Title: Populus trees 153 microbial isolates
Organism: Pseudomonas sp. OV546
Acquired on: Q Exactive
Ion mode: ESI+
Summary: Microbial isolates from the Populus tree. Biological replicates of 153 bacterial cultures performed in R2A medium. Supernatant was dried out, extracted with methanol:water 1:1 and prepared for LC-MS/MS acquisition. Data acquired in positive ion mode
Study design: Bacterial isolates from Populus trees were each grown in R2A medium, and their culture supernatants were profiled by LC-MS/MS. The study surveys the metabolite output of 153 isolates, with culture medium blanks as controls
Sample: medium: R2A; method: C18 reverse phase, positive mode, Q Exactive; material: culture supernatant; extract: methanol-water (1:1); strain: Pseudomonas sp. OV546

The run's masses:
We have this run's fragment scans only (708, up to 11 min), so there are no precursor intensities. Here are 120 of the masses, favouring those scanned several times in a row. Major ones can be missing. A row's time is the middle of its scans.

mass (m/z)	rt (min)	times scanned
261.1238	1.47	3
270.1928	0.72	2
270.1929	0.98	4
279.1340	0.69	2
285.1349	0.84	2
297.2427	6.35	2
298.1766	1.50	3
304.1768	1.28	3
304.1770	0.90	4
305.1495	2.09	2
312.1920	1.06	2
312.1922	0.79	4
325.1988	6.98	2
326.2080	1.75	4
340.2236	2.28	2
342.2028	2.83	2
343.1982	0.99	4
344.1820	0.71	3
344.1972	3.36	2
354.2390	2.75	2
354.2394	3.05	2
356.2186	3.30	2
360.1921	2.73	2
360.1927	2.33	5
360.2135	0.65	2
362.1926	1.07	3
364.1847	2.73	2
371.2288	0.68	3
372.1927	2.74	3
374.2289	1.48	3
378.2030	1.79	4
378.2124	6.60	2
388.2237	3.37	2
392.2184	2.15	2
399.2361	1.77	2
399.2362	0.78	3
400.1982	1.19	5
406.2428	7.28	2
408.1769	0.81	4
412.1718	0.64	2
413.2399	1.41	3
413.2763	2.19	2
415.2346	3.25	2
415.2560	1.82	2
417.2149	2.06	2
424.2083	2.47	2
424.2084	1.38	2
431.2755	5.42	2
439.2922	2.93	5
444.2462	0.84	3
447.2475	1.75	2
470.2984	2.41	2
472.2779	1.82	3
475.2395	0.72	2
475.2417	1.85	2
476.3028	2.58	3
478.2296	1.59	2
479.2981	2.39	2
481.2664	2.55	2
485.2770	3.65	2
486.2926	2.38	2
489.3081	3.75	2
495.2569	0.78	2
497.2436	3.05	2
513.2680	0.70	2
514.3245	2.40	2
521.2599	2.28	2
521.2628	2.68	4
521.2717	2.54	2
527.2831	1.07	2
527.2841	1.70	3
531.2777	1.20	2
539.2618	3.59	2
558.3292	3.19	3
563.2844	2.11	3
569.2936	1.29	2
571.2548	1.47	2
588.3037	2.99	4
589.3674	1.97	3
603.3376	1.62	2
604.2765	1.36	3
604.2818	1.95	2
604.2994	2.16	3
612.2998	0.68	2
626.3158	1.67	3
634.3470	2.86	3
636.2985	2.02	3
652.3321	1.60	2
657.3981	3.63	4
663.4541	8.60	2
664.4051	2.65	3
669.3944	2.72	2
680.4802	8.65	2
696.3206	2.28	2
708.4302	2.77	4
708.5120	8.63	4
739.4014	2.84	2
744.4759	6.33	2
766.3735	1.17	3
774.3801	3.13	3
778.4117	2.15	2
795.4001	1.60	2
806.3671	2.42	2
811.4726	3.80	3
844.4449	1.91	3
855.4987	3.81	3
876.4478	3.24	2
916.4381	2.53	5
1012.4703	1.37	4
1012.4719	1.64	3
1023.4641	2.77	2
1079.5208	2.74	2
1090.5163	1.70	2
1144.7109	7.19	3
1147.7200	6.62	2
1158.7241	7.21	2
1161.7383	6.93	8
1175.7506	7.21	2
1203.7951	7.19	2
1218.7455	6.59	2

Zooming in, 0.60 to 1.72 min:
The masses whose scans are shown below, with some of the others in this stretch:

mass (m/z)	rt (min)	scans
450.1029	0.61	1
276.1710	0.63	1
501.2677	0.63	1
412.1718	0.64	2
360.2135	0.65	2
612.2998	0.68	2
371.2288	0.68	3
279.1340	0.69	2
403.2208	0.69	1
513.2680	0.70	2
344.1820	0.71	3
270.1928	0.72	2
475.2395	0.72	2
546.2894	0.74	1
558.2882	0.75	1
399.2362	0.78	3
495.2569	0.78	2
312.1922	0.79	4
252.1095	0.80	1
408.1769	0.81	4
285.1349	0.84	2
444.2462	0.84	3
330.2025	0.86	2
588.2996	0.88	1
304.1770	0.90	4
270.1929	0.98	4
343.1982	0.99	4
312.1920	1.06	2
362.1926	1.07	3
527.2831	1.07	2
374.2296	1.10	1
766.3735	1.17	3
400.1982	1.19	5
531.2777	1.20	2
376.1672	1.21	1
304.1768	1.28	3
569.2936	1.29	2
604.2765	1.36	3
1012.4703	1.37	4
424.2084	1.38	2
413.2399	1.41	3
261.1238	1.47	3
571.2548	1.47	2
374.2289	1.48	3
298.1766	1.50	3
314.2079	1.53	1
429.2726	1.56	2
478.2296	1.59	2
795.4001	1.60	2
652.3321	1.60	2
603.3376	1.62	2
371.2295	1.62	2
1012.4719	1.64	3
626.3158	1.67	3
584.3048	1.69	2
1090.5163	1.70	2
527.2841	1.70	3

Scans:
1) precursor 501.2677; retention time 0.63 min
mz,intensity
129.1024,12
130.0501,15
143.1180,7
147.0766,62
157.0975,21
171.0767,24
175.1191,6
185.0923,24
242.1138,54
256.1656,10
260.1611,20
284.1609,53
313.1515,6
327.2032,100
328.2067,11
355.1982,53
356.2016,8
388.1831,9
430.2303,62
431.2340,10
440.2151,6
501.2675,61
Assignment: C21H37N6O8+; most likely C21H36N6O8 as [M+H]+. No structure assigned.
Peak assignments:
- 130.0501: C5H8NO3+
- 143.1180: C7H15N2O+
- 147.0766: C5H11N2O3+
- 157.0975: C7H13N2O2+
- 171.0767: C7H11N2O3+
- 175.1191: C6H15N4O2+
- 185.0923: C8H13N2O3+
- 242.1138: C10H16N3O4+
- 256.1656: C12H22N3O3+
- 260.1611: C11H22N3O4+
- 284.1609: C13H22N3O4+
- 313.1515: C13H21N4O5+
- 327.2032: C15H27N4O4+
- 355.1982: C16H27N4O5+
- 388.1831: C15H26N5O7+
- 430.2303: C18H32N5O7+ (C3H5NO lost)
- 440.2151: C19H30N5O7+ (C2H7NO lost)
- 501.2675: C21H37N6O8+ precursor

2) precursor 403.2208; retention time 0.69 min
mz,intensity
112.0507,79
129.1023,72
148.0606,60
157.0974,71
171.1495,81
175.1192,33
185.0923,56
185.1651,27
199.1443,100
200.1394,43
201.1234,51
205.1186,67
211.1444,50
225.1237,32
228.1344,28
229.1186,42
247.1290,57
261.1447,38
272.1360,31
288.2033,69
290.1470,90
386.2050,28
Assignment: Low-mass fragments fit 171.1495 C9H19N2O+, 157.0974 C7H13N2O2+, 148.0606 C5H10NO4+, 112.0507 C4H6N3O+.

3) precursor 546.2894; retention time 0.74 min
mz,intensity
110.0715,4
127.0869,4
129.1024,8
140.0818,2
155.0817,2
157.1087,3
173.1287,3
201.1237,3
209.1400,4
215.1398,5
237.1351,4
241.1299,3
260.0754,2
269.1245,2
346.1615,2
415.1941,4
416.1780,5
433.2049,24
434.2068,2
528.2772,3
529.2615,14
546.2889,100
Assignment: C22H40N7O9+; most likely C22H39N7O9 as [M+H]+. No structure assigned. Class: Polypeptides.
Peak assignments:
- 110.0715: C5H8N3+
- 127.0869: C6H11N2O+
- 140.0818: C6H10N3O+
- 155.0817: C7H11N2O2+
- 157.1087: C6H13N4O+
- 173.1287: C8H17N2O2+
- 201.1237: C9H17N2O3+
- 209.1400: C10H17N4O+
- 215.1398: C10H19N2O3+
- 237.1351: C11H17N4O2+
- 241.1299: C10H17N4O3+
- 269.1245: C11H17N4O4+
- 346.1615: C14H24N3O7+
- 415.1941: C16H27N6O7+
- 416.1780: C16H26N5O8+
- 433.2049: C16H29N6O8+
- 528.2772: C22H38N7O8+ (H2O lost)
- 529.2615: C22H37N6O9+ (NH3 lost)
- 546.2889: C22H40N7O9+ precursor

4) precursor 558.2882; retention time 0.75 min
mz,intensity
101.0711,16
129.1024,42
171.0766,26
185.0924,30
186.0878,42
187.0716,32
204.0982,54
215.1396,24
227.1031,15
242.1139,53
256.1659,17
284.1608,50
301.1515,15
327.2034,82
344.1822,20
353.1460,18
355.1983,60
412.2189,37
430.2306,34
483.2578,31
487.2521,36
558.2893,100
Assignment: C23H40N7O9+; most likely C23H39N7O9 as [M+H]+. No structure assigned.
Peak assignments:
- 101.0711: C4H9N2O+
- 171.0766: C7H11N2O3+
- 185.0924: C8H13N2O3+
- 186.0878: C7H12N3O3+
- 187.0716: C7H11N2O4+
- 204.0982: C7H14N3O4+
- 215.1396: C10H19N2O3+
- 227.1031: C10H15N2O4+
- 242.1139: C10H16N3O4+
- 256.1659: C12H22N3O3+
- 284.1608: C13H22N3O4+
- 301.1515: C12H21N4O5+
- 327.2034: C15H27N4O4+
- 344.1822: C15H26N3O6+
- 353.1460: C15H21N4O6+
- 355.1983: C16H27N4O5+
- 412.2189: C18H30N5O6+
- 430.2306: C18H32N5O7+
- 487.2521: C20H35N6O8+ (C3H5NO lost)
- 558.2893: C23H40N7O9+ precursor

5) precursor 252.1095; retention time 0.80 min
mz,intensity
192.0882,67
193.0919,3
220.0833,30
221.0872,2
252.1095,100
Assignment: Ion C10H14N5O3+; neutral C10H13N5O3, RDBE 7; structure open.
Peak assignments:
- 192.0882: C8H10N5O+ (C2H4O2 lost)
- 220.0833: C9H10N5O2+ (CH4O lost)
- 252.1095: C10H14N5O3+ precursor

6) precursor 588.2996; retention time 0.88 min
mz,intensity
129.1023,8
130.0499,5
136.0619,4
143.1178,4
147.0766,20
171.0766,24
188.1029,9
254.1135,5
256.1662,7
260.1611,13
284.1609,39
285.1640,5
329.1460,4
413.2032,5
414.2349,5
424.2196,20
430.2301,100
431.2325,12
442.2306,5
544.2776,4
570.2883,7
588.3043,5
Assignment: C24H42N7O10+; most likely C24H41N7O10 as [M+H]+. No structure assigned. Class: Carboxylic acids and derivatives.
Peak assignments:
- 130.0499: C5H8NO3+
- 136.0619: C5H6N5+
- 143.1178: C7H15N2O+
- 147.0766: C5H11N2O3+
- 171.0766: C7H11N2O3+
- 188.1029: C7H14N3O3+
- 254.1135: C11H16N3O4+
- 256.1662: C12H22N3O3+
- 284.1609: C13H22N3O4+
- 329.1460: C13H21N4O6+
- 413.2032: C18H29N4O7+
- 430.2301: C18H32N5O7+
- 442.2306: C19H32N5O7+
- 570.2883: C24H40N7O9+ (H2O lost)
- 588.3043: C24H42N7O10+ precursor

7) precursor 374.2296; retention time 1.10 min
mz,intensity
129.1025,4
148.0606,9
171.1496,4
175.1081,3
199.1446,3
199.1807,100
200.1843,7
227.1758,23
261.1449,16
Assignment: C17H32N3O6+; most likely C17H31N3O6 as [M+H]+. No structure assigned.
Structure candidates for C17H31N3O6 [M+H]+, most likely first:
- Leu-Leu-Glu, CC(C)CC(N)C(=O)NC(CC(C)C)C(=O)NC(CCC(=O)O)C(=O)O 0.15
- Ile-Ile-Glu, CCC(C)C(N)C(=O)NC(C(=O)NC(CCC(=O)O)C(=O)O)C(C)CC 0.06
- Ile-Leu-Glu, CCC(C)C(N)C(=O)NC(CC(C)C)C(=O)NC(CCC(=O)O)C(=O)O 0.04
- Leu-Ile-Glu, CCC(C)C(NC(=O)C(N)CC(C)C)C(=O)NC(CCC(=O)O)C(=O)O 0.03
- other 0.72
Peak assignments:
- 148.0606: C5H10NO4+
- 199.1807: C11H23N2O+
- 227.1758: C12H23N2O2+
- 261.1449: C11H21N2O5+

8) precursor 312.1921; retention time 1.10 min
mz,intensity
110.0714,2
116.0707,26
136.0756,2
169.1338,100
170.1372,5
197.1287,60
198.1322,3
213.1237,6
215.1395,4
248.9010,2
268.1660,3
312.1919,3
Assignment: Tentatively Pro-Val-Pro, CC(C)C(NC(=O)C1CCCN1)C(=O)N1CCCC1C(=O)O or a related isomer (C15H25N3O4, [M+H]+). Class: Carboxylic acids and derivatives.
Structure candidates for C15H25N3O4 [M+H]+, most likely first:
- Pro-Val-Pro, CC(C)C(NC(=O)C1CCCN1)C(=O)N1CCCC1C(=O)O 0.45
- Val-pro-pro, CC(C)C(N)C(=O)N1CCCC1C(=O)N1CCCC1C(=O)O 0.11
- other 0.44
Peak assignments:
- 116.0707: C5H10NO2+
- 169.1338: C9H17N2O+
- 197.1287: C10H17N2O2+
- 213.1237: C10H17N2O3+ (C5H9NO lost)
- 215.1395: C10H19N2O3+ (C5H7NO lost)
- 312.1919: C15H26N3O4+ precursor

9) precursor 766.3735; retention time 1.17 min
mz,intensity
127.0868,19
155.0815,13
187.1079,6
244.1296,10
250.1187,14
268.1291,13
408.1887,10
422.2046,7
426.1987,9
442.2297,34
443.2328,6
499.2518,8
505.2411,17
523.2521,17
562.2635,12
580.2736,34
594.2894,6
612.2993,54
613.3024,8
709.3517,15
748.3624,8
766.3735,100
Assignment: Ion formula probably C33H52N9O12+.
Peak assignments:
- 127.0868: C6H11N2O+
- 155.0815: C7H11N2O2+
- 187.1079: C8H15N2O3+
- 244.1296: C10H18N3O4+
- 250.1187: C12H16N3O3+
- 268.1291: C12H18N3O4+
- 612.2993: C26H42N7O10+
- 709.3517: C31H49N8O11+ (C2H3NO lost)
- 748.3624: C33H50N9O11+ (H2O lost)
- 766.3735: C33H52N9O12+ precursor

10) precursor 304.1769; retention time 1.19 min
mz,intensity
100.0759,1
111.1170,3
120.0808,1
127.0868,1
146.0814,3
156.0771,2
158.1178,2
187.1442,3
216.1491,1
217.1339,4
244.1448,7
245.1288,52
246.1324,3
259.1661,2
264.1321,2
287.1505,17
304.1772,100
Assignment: Tentatively N=C(N)NCCCC1NC(=O)C(Cc2ccccc2)NC1=O or a related isomer (C15H21N5O2, [M+H]+). Class: Carboxylic acids and derivatives.
Peak assignments:
- 111.1170: C8H15+
- 156.0771: C6H10N3O2+
- 158.1178: C8H16NO2+
- 187.1442: C9H19N2O2+
- 217.1339: C13H17N2O+ (C2H5N3O lost)
- 244.1448: C14H18N3O+ (CH4N2O lost)
- 245.1288: C14H17N2O2+ (CH5N3 lost)
- 287.1505: C15H19N4O2+ (NH3 lost)
- 304.1772: C15H22N5O2+ precursor

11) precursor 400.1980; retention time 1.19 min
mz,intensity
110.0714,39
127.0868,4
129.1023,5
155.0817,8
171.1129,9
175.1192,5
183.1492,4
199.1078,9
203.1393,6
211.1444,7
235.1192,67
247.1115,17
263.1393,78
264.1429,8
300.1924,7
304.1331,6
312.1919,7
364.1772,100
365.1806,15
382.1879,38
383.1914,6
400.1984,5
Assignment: Tentatively NC(Cc1cnc[nH]1)C(=O)N1CCCC1C(=O)NC(Cc1ccccc1)C(=O)O or a related isomer (C20H25N5O4, [M+H]+). Class: Polypeptides.
Peak assignments:
- 110.0714: C5H8N3+
- 127.0868: C6H11N2O+
- 155.0817: C7H11N2O2+
- 171.1129: C8H15N2O2+
- 175.1192: C6H15N4O2+
- 183.1492: C10H19N2O+
- 199.1078: C9H15N2O3+
- 203.1393: C9H19N2O3+
- 211.1444: C11H19N2O2+
- 235.1192: C11H15N4O2+
- 263.1393: C14H19N2O3+
- 364.1772: C20H22N5O2+ (2 H2O lost)
- 382.1879: C20H24N5O3+ (H2O lost)
- 400.1984: C20H26N5O4+ precursor

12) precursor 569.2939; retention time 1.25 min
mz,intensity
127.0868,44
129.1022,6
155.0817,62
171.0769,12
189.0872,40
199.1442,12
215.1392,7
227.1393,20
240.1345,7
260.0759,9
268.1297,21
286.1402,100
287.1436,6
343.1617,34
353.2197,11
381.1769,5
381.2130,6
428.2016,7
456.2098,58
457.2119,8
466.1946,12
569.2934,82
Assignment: C25H41N6O9+; most likely C25H40N6O9 as [M+H]+. No structure assigned.
Peak assignments:
- 127.0868: C6H11N2O+
- 155.0817: C7H11N2O2+
- 171.0769: C7H11N2O3+
- 189.0872: C7H13N2O4+
- 199.1442: C10H19N2O2+
- 215.1392: C10H19N2O3+
- 227.1393: C11H19N2O3+
- 240.1345: C11H18N3O3+
- 260.0759: C10H14NO7+
- 268.1297: C12H18N3O4+
- 286.1402: C12H20N3O5+
- 343.1617: C14H23N4O6+
- 381.1769: C17H25N4O6+
- 456.2098: C19H30N5O8+
- 466.1946: C20H28N5O8+
- 569.2934: C25H41N6O9+ precursor

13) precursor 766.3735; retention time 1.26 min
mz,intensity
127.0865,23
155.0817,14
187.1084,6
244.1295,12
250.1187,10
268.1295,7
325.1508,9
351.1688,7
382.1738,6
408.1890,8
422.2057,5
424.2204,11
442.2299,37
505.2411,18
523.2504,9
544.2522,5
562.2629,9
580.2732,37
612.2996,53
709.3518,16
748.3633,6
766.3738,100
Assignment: Ion formula probably C33H52N9O12+.
Peak assignments:
- 127.0865: C6H11N2O+
- 155.0817: C7H11N2O2+
- 187.1084: C8H15N2O3+
- 244.1295: C10H18N3O4+
- 250.1187: C12H16N3O3+
- 268.1295: C12H18N3O4+
- 351.1688: C17H19N8O+
- 422.2057: C20H24N9O2+
- 580.2732: C25H38N7O9+
- 709.3518: C31H49N8O11+ (C2H3NO lost)
- 748.3633: C33H50N9O11+ (H2O lost)
- 766.3738: C33H52N9O12+ precursor

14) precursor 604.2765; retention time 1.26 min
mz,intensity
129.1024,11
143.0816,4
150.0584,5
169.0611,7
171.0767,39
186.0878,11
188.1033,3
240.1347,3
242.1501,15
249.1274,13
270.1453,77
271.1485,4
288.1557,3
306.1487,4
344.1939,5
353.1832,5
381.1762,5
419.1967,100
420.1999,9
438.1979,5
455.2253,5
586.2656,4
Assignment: C24H42N7O9S+; most likely C24H41N7O9S as [M+H]+. No structure assigned. Class: Carboxylic acids and derivatives.
Structure candidates for C24H41N7O9S [M+H]+, most likely first:
- CSCCC(NC(=O)C(NC(=O)CNC(=O)C1CC(O)CN1C(=O)C(CCC(N)=O)NC(=O)CN)C(C)C)C(=O)O (in silico) 0.19
- other 0.81
Peak assignments:
- 143.0816: C6H11N2O2+
- 150.0584: C5H12NO2S+
- 169.0611: C7H9N2O3+
- 171.0767: C7H11N2O3+
- 186.0878: C7H12N3O3+
- 242.1501: C11H20N3O3+
- 270.1453: C12H20N3O4+
- 344.1939: C14H26N5O5+
- 353.1832: C16H25N4O5+
- 419.1967: C17H31N4O6S+
- 455.2253: C19H31N6O7+

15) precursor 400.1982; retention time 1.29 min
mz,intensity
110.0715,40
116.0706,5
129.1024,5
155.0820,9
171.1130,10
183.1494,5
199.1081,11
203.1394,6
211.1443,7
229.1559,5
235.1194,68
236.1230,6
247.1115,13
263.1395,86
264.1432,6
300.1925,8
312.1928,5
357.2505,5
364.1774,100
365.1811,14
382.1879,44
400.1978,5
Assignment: Tentatively NC(Cc1cnc[nH]1)C(=O)N1CCCC1C(=O)NC(Cc1ccccc1)C(=O)O or a related isomer (C20H25N5O4, [M+H]+). Class: Polypeptides.
Peak assignments:
- 110.0715: C5H8N3+
- 116.0706: C5H10NO2+
- 155.0820: C7H11N2O2+
- 171.1130: C8H15N2O2+
- 183.1494: C10H19N2O+
- 199.1081: C9H15N2O3+
- 203.1394: C9H19N2O3+
- 211.1443: C11H19N2O2+
- 229.1559: C11H21N2O3+
- 235.1194: C11H15N4O2+
- 263.1395: C14H19N2O3+
- 364.1774: C20H22N5O2+ (2 H2O lost)
- 382.1879: C20H24N5O3+ (H2O lost)
- 400.1978: C20H26N5O4+ precursor

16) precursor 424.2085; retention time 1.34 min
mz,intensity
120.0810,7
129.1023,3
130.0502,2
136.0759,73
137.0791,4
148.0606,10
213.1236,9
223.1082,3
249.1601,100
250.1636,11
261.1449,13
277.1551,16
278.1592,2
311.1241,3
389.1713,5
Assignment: C20H30N3O7+; most likely C20H29N3O7 as [M+H]+. No structure assigned. Class: Polypeptides.
Structure candidates for C20H29N3O7 [M+H]+, most likely first:
- Tyr-Leu-Glu, CC(C)CC(NC(=O)C(N)Cc1ccc(O)cc1)C(=O)NC(CCC(=O)O)C(=O)O 0.10
- Leu-Tyr-Glu, CC(C)CC(N)C(=O)NC(Cc1ccc(O)cc1)C(=O)NC(CCC(=O)O)C(=O)O 0.04
- other 0.86
Peak assignments:
- 120.0810: C8H10N+
- 136.0759: C8H10NO+
- 148.0606: C5H10NO4+
- 213.1236: C10H17N2O3+
- 249.1601: C14H21N2O2+
- 261.1449: C11H21N2O5+
- 277.1551: C15H21N2O3+
- 389.1713: C20H25N2O6+ (H2O + NH3 lost)

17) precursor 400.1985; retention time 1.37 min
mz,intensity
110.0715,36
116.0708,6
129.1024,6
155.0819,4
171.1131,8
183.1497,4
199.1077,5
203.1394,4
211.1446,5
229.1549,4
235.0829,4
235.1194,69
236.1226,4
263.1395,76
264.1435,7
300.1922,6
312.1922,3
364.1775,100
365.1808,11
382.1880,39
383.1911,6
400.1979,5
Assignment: Tentatively NC(Cc1cnc[nH]1)C(=O)N1CCCC1C(=O)NC(Cc1ccccc1)C(=O)O or a related isomer (C20H25N5O4, [M+H]+). Class: Polypeptides.
Peak assignments:
- 110.0715: C5H8N3+
- 116.0708: C5H10NO2+
- 171.1131: C8H15N2O2+
- 183.1497: C10H19N2O+
- 199.1077: C9H15N2O3+
- 211.1446: C11H19N2O2+
- 235.1194: C11H15N4O2+
- 263.1395: C14H19N2O3+
- 364.1775: C20H22N5O2+ (2 H2O lost)
- 382.1880: C20H24N5O3+ (H2O lost)
- 400.1979: C20H26N5O4+ precursor

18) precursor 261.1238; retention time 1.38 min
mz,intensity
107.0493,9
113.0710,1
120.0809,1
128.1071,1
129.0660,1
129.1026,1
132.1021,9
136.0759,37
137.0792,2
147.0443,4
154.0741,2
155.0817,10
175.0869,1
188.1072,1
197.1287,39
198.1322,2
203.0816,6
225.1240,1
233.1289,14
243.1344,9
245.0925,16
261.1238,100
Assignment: The ion is C14H17N2O3+. Class: Carboxylic acids and derivatives.
Peak assignments:
- 107.0493: C7H7O+
- 136.0759: C8H10NO+
- 147.0443: C9H7O2+
- 155.0817: C7H11N2O2+
- 203.0816: C11H11N2O2+ (C3H6O lost)
- 233.1289: C13H17N2O2+ (CO lost)
- 245.0925: C13H13N2O3+ (CH4 lost)
- 261.1238: C14H17N2O3+ precursor

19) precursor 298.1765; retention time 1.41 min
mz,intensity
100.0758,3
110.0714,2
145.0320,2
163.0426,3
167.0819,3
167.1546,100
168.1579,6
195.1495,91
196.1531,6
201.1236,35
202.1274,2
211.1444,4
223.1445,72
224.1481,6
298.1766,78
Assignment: Ion formula probably C14H24N3O4+.
Peak assignments:
- 167.1546: C10H19N2+
- 195.1495: C11H19N2O+
- 201.1236: C9H17N2O3+ (C5H7NO lost)
- 223.1445: C12H19N2O2+ (C2H5NO2 lost)
- 298.1766: C14H24N3O4+ precursor

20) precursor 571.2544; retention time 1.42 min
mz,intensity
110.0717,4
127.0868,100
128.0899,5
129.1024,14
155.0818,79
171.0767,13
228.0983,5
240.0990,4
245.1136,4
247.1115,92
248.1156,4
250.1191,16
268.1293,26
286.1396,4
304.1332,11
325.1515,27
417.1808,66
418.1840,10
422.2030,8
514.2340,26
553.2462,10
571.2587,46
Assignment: C24H39N6O8S+; most likely C24H38N6O8S as [M+H]+. No structure assigned. Class: Polypeptides.
Structure candidates for C24H38N6O8S [M+H]+, most likely first:
- CSCCC(NC(=O)C1CCCN1C(=O)CNC(=O)C1CC(O)CN1C(=O)C1CCCN1C(=O)CN)C(=O)O (in silico) 0.12
- other 0.88
Peak assignments:
- 127.0868: C6H11N2O+
- 155.0818: C7H11N2O2+
- 171.0767: C7H11N2O3+
- 228.0983: C9H14N3O4+
- 250.1191: C12H16N3O3+
- 268.1293: C12H18N3O4+
- 286.1396: C12H20N3O5+
- 325.1515: C14H21N4O5+
- 417.1808: C17H29N4O6S+
- 514.2340: C22H36N5O7S+ (C2H3NO lost)
- 553.2462: C24H37N6O7S+ (H2O lost)
- 571.2587: C24H39N6O8S+ precursor

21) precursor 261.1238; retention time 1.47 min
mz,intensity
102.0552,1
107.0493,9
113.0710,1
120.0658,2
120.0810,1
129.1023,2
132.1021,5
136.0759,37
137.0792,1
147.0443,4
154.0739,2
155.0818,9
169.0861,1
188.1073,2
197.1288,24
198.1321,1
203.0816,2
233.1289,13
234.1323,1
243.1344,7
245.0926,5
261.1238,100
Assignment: Tentatively cyclo(tyrosyl-prolyl), O=C1NC(Cc2ccc(O)cc2)C(=O)N2CCCC12 or a related isomer (C14H16N2O3, [M+H]+). Class: Carboxylic acids and derivatives.
Peak assignments:
- 107.0493: C7H7O+
- 120.0658: C4H10NO3+
- 136.0759: C8H10NO+
- 147.0443: C9H7O2+
- 155.0818: C7H11N2O2+
- 188.1073: C12H14NO+ (C2H3NO2 lost)
- 203.0816: C11H11N2O2+ (C3H6O lost)
- 233.1289: C13H17N2O2+ (CO lost)
- 245.0926: C13H13N2O3+ (CH4 lost)
- 261.1238: C14H17N2O3+ precursor

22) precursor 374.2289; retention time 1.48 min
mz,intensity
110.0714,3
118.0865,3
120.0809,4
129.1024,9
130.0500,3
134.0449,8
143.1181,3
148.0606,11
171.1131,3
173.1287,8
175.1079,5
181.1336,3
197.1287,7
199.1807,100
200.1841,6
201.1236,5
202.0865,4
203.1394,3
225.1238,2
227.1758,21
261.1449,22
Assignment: C17H32N3O6+; most likely C17H31N3O6 as [M+H]+. No structure assigned.
Structure candidates for C17H31N3O6 [M+H]+, most likely first:
- Leu-Leu-Glu, CC(C)CC(N)C(=O)NC(CC(C)C)C(=O)NC(CCC(=O)O)C(=O)O 0.15
- Ile-Ile-Glu, CCC(C)C(N)C(=O)NC(C(=O)NC(CCC(=O)O)C(=O)O)C(C)CC 0.06
- Ile-Leu-Glu, CCC(C)C(N)C(=O)NC(CC(C)C)C(=O)NC(CCC(=O)O)C(=O)O 0.04
- Leu-Ile-Glu, CCC(C)C(NC(=O)C(N)CC(C)C)C(=O)NC(CCC(=O)O)C(=O)O 0.03
- other 0.72
Peak assignments:
- 120.0809: C8H10N+
- 134.0449: C4H8NO4+
- 148.0606: C5H10NO4+
- 173.1287: C8H17N2O2+
- 175.1079: C7H15N2O3+
- 197.1287: C10H17N2O2+
- 199.1807: C11H23N2O+
- 201.1236: C9H17N2O3+
- 202.0865: C12H12NO2+
- 227.1758: C12H23N2O2+
- 261.1449: C11H21N2O5+

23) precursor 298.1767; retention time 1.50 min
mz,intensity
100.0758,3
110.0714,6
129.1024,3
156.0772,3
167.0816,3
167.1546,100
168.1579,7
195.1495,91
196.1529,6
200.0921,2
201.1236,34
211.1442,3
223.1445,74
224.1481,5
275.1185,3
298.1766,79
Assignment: Ion formula probably C14H24N3O4+.
Peak assignments:
- 110.0714: C5H8N3+
- 167.1546: C10H19N2+
- 195.1495: C11H19N2O+
- 201.1236: C9H17N2O3+ (C5H7NO lost)
- 223.1445: C12H19N2O2+ (C2H5NO2 lost)
- 298.1766: C14H24N3O4+ precursor

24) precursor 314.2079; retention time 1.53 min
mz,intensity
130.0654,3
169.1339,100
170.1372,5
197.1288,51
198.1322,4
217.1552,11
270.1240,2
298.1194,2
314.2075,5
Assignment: Likely Pro-Val-Val, CC(C)C(NC(=O)C(NC(=O)C1CCCN1)C(C)C)C(=O)O or a close isomer (C15H27N3O4, [M+H]+). Class: Polypeptides.
Peak assignments:
- 169.1339: C9H17N2O+
- 197.1288: C10H17N2O2+
- 217.1552: C10H21N2O3+ (C5H7NO lost)
- 314.2075: C15H28N3O4+ precursor

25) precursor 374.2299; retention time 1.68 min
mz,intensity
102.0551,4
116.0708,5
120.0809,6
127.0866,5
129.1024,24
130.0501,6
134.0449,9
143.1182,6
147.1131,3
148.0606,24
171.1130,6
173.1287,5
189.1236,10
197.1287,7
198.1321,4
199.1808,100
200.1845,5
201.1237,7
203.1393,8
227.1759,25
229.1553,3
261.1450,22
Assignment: C17H32N3O6+; most likely C17H31N3O6 as [M+H]+. No structure assigned.
Structure candidates for C17H31N3O6 [M+H]+, most likely first:
- Leu-Leu-Glu, CC(C)CC(N)C(=O)NC(CC(C)C)C(=O)NC(CCC(=O)O)C(=O)O 0.15
- Ile-Ile-Glu, CCC(C)C(N)C(=O)NC(C(=O)NC(CCC(=O)O)C(=O)O)C(C)CC 0.06
- Ile-Leu-Glu, CCC(C)C(N)C(=O)NC(CC(C)C)C(=O)NC(CCC(=O)O)C(=O)O 0.04
- Leu-Ile-Glu, CCC(C)C(NC(=O)C(N)CC(C)C)C(=O)NC(CCC(=O)O)C(=O)O 0.03
- other 0.72
Peak assignments:
- 102.0551: C4H8NO2+
- 116.0708: C5H10NO2+
- 120.0809: C8H10N+
- 127.0866: C6H11N2O+
- 130.0501: C5H8NO3+
- 134.0449: C4H8NO4+
- 143.1182: C7H15N2O+
- 148.0606: C5H10NO4+
- 171.1130: C8H15N2O2+
- 173.1287: C8H17N2O2+
- 189.1236: C8H17N2O3+
- 197.1287: C10H17N2O2+
- 199.1808: C11H23N2O+
- 201.1237: C9H17N2O3+
- 203.1393: C9H19N2O3+
- 227.1759: C12H23N2O2+
- 261.1450: C11H21N2O5+

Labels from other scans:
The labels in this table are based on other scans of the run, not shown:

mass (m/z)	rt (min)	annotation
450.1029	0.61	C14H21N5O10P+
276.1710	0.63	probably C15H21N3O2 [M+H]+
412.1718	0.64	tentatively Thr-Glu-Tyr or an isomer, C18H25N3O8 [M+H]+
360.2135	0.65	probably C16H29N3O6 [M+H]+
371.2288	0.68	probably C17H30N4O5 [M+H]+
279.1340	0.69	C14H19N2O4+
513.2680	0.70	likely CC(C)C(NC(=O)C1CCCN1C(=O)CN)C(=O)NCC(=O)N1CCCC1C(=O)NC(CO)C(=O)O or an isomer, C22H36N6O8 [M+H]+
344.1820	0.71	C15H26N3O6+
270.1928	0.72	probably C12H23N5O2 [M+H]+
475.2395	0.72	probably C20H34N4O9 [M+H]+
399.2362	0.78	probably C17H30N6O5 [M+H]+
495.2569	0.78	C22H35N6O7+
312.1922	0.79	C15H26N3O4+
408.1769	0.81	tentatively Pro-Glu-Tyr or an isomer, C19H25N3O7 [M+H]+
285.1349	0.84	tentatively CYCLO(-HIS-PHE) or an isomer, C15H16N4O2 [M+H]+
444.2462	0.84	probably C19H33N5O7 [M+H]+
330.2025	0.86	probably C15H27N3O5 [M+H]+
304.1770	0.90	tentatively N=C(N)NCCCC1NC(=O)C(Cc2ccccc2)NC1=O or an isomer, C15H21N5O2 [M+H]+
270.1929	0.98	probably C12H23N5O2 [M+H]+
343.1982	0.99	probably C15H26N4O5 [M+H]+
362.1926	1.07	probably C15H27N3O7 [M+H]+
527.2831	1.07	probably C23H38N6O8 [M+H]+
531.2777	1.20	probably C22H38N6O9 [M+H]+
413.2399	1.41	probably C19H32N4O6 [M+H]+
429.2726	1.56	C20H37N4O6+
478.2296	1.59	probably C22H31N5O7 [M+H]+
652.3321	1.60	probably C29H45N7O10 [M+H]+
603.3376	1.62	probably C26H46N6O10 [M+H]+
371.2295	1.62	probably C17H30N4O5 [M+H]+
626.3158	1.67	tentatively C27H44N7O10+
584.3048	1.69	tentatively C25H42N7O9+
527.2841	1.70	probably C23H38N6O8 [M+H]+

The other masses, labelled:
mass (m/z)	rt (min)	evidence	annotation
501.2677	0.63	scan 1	probably C21H36N6O8 [M+H]+
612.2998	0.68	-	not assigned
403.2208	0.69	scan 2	not assigned
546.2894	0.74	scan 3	probably C22H39N7O9 [M+H]+
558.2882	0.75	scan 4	probably C23H39N7O9 [M+H]+
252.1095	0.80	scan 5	C10H14N5O3+
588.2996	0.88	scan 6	probably C24H41N7O10 [M+H]+
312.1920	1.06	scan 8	tentatively Pro-Val-Pro or an isomer, C15H25N3O4 [M+H]+
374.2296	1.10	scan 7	probably C17H31N3O6 [M+H]+
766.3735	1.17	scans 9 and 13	tentatively C33H52N9O12+
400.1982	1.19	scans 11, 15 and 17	tentatively NC(Cc1cnc[nH]1)C(=O)N1CCCC1C(=O)NC(Cc1ccccc1)C(=O)O or an isomer, C20H25N5O4 [M+H]+
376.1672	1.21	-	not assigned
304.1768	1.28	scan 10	tentatively N=C(N)NCCCC1NC(=O)C(Cc2ccccc2)NC1=O or an isomer, C15H21N5O2 [M+H]+
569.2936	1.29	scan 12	probably C25H40N6O9 [M+H]+
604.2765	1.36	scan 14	probably C24H41N7O9S [M+H]+
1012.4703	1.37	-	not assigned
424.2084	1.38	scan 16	probably C20H29N3O7 [M+H]+
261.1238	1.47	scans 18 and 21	tentatively cyclo(tyrosyl-prolyl) or an isomer, C14H16N2O3 [M+H]+
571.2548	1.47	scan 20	probably C24H38N6O8S [M+H]+
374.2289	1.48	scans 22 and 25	probably C17H31N3O6 [M+H]+
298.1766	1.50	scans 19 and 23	tentatively C14H24N3O4+
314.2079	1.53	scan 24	likely Pro-Val-Val or an isomer, C15H27N3O4 [M+H]+
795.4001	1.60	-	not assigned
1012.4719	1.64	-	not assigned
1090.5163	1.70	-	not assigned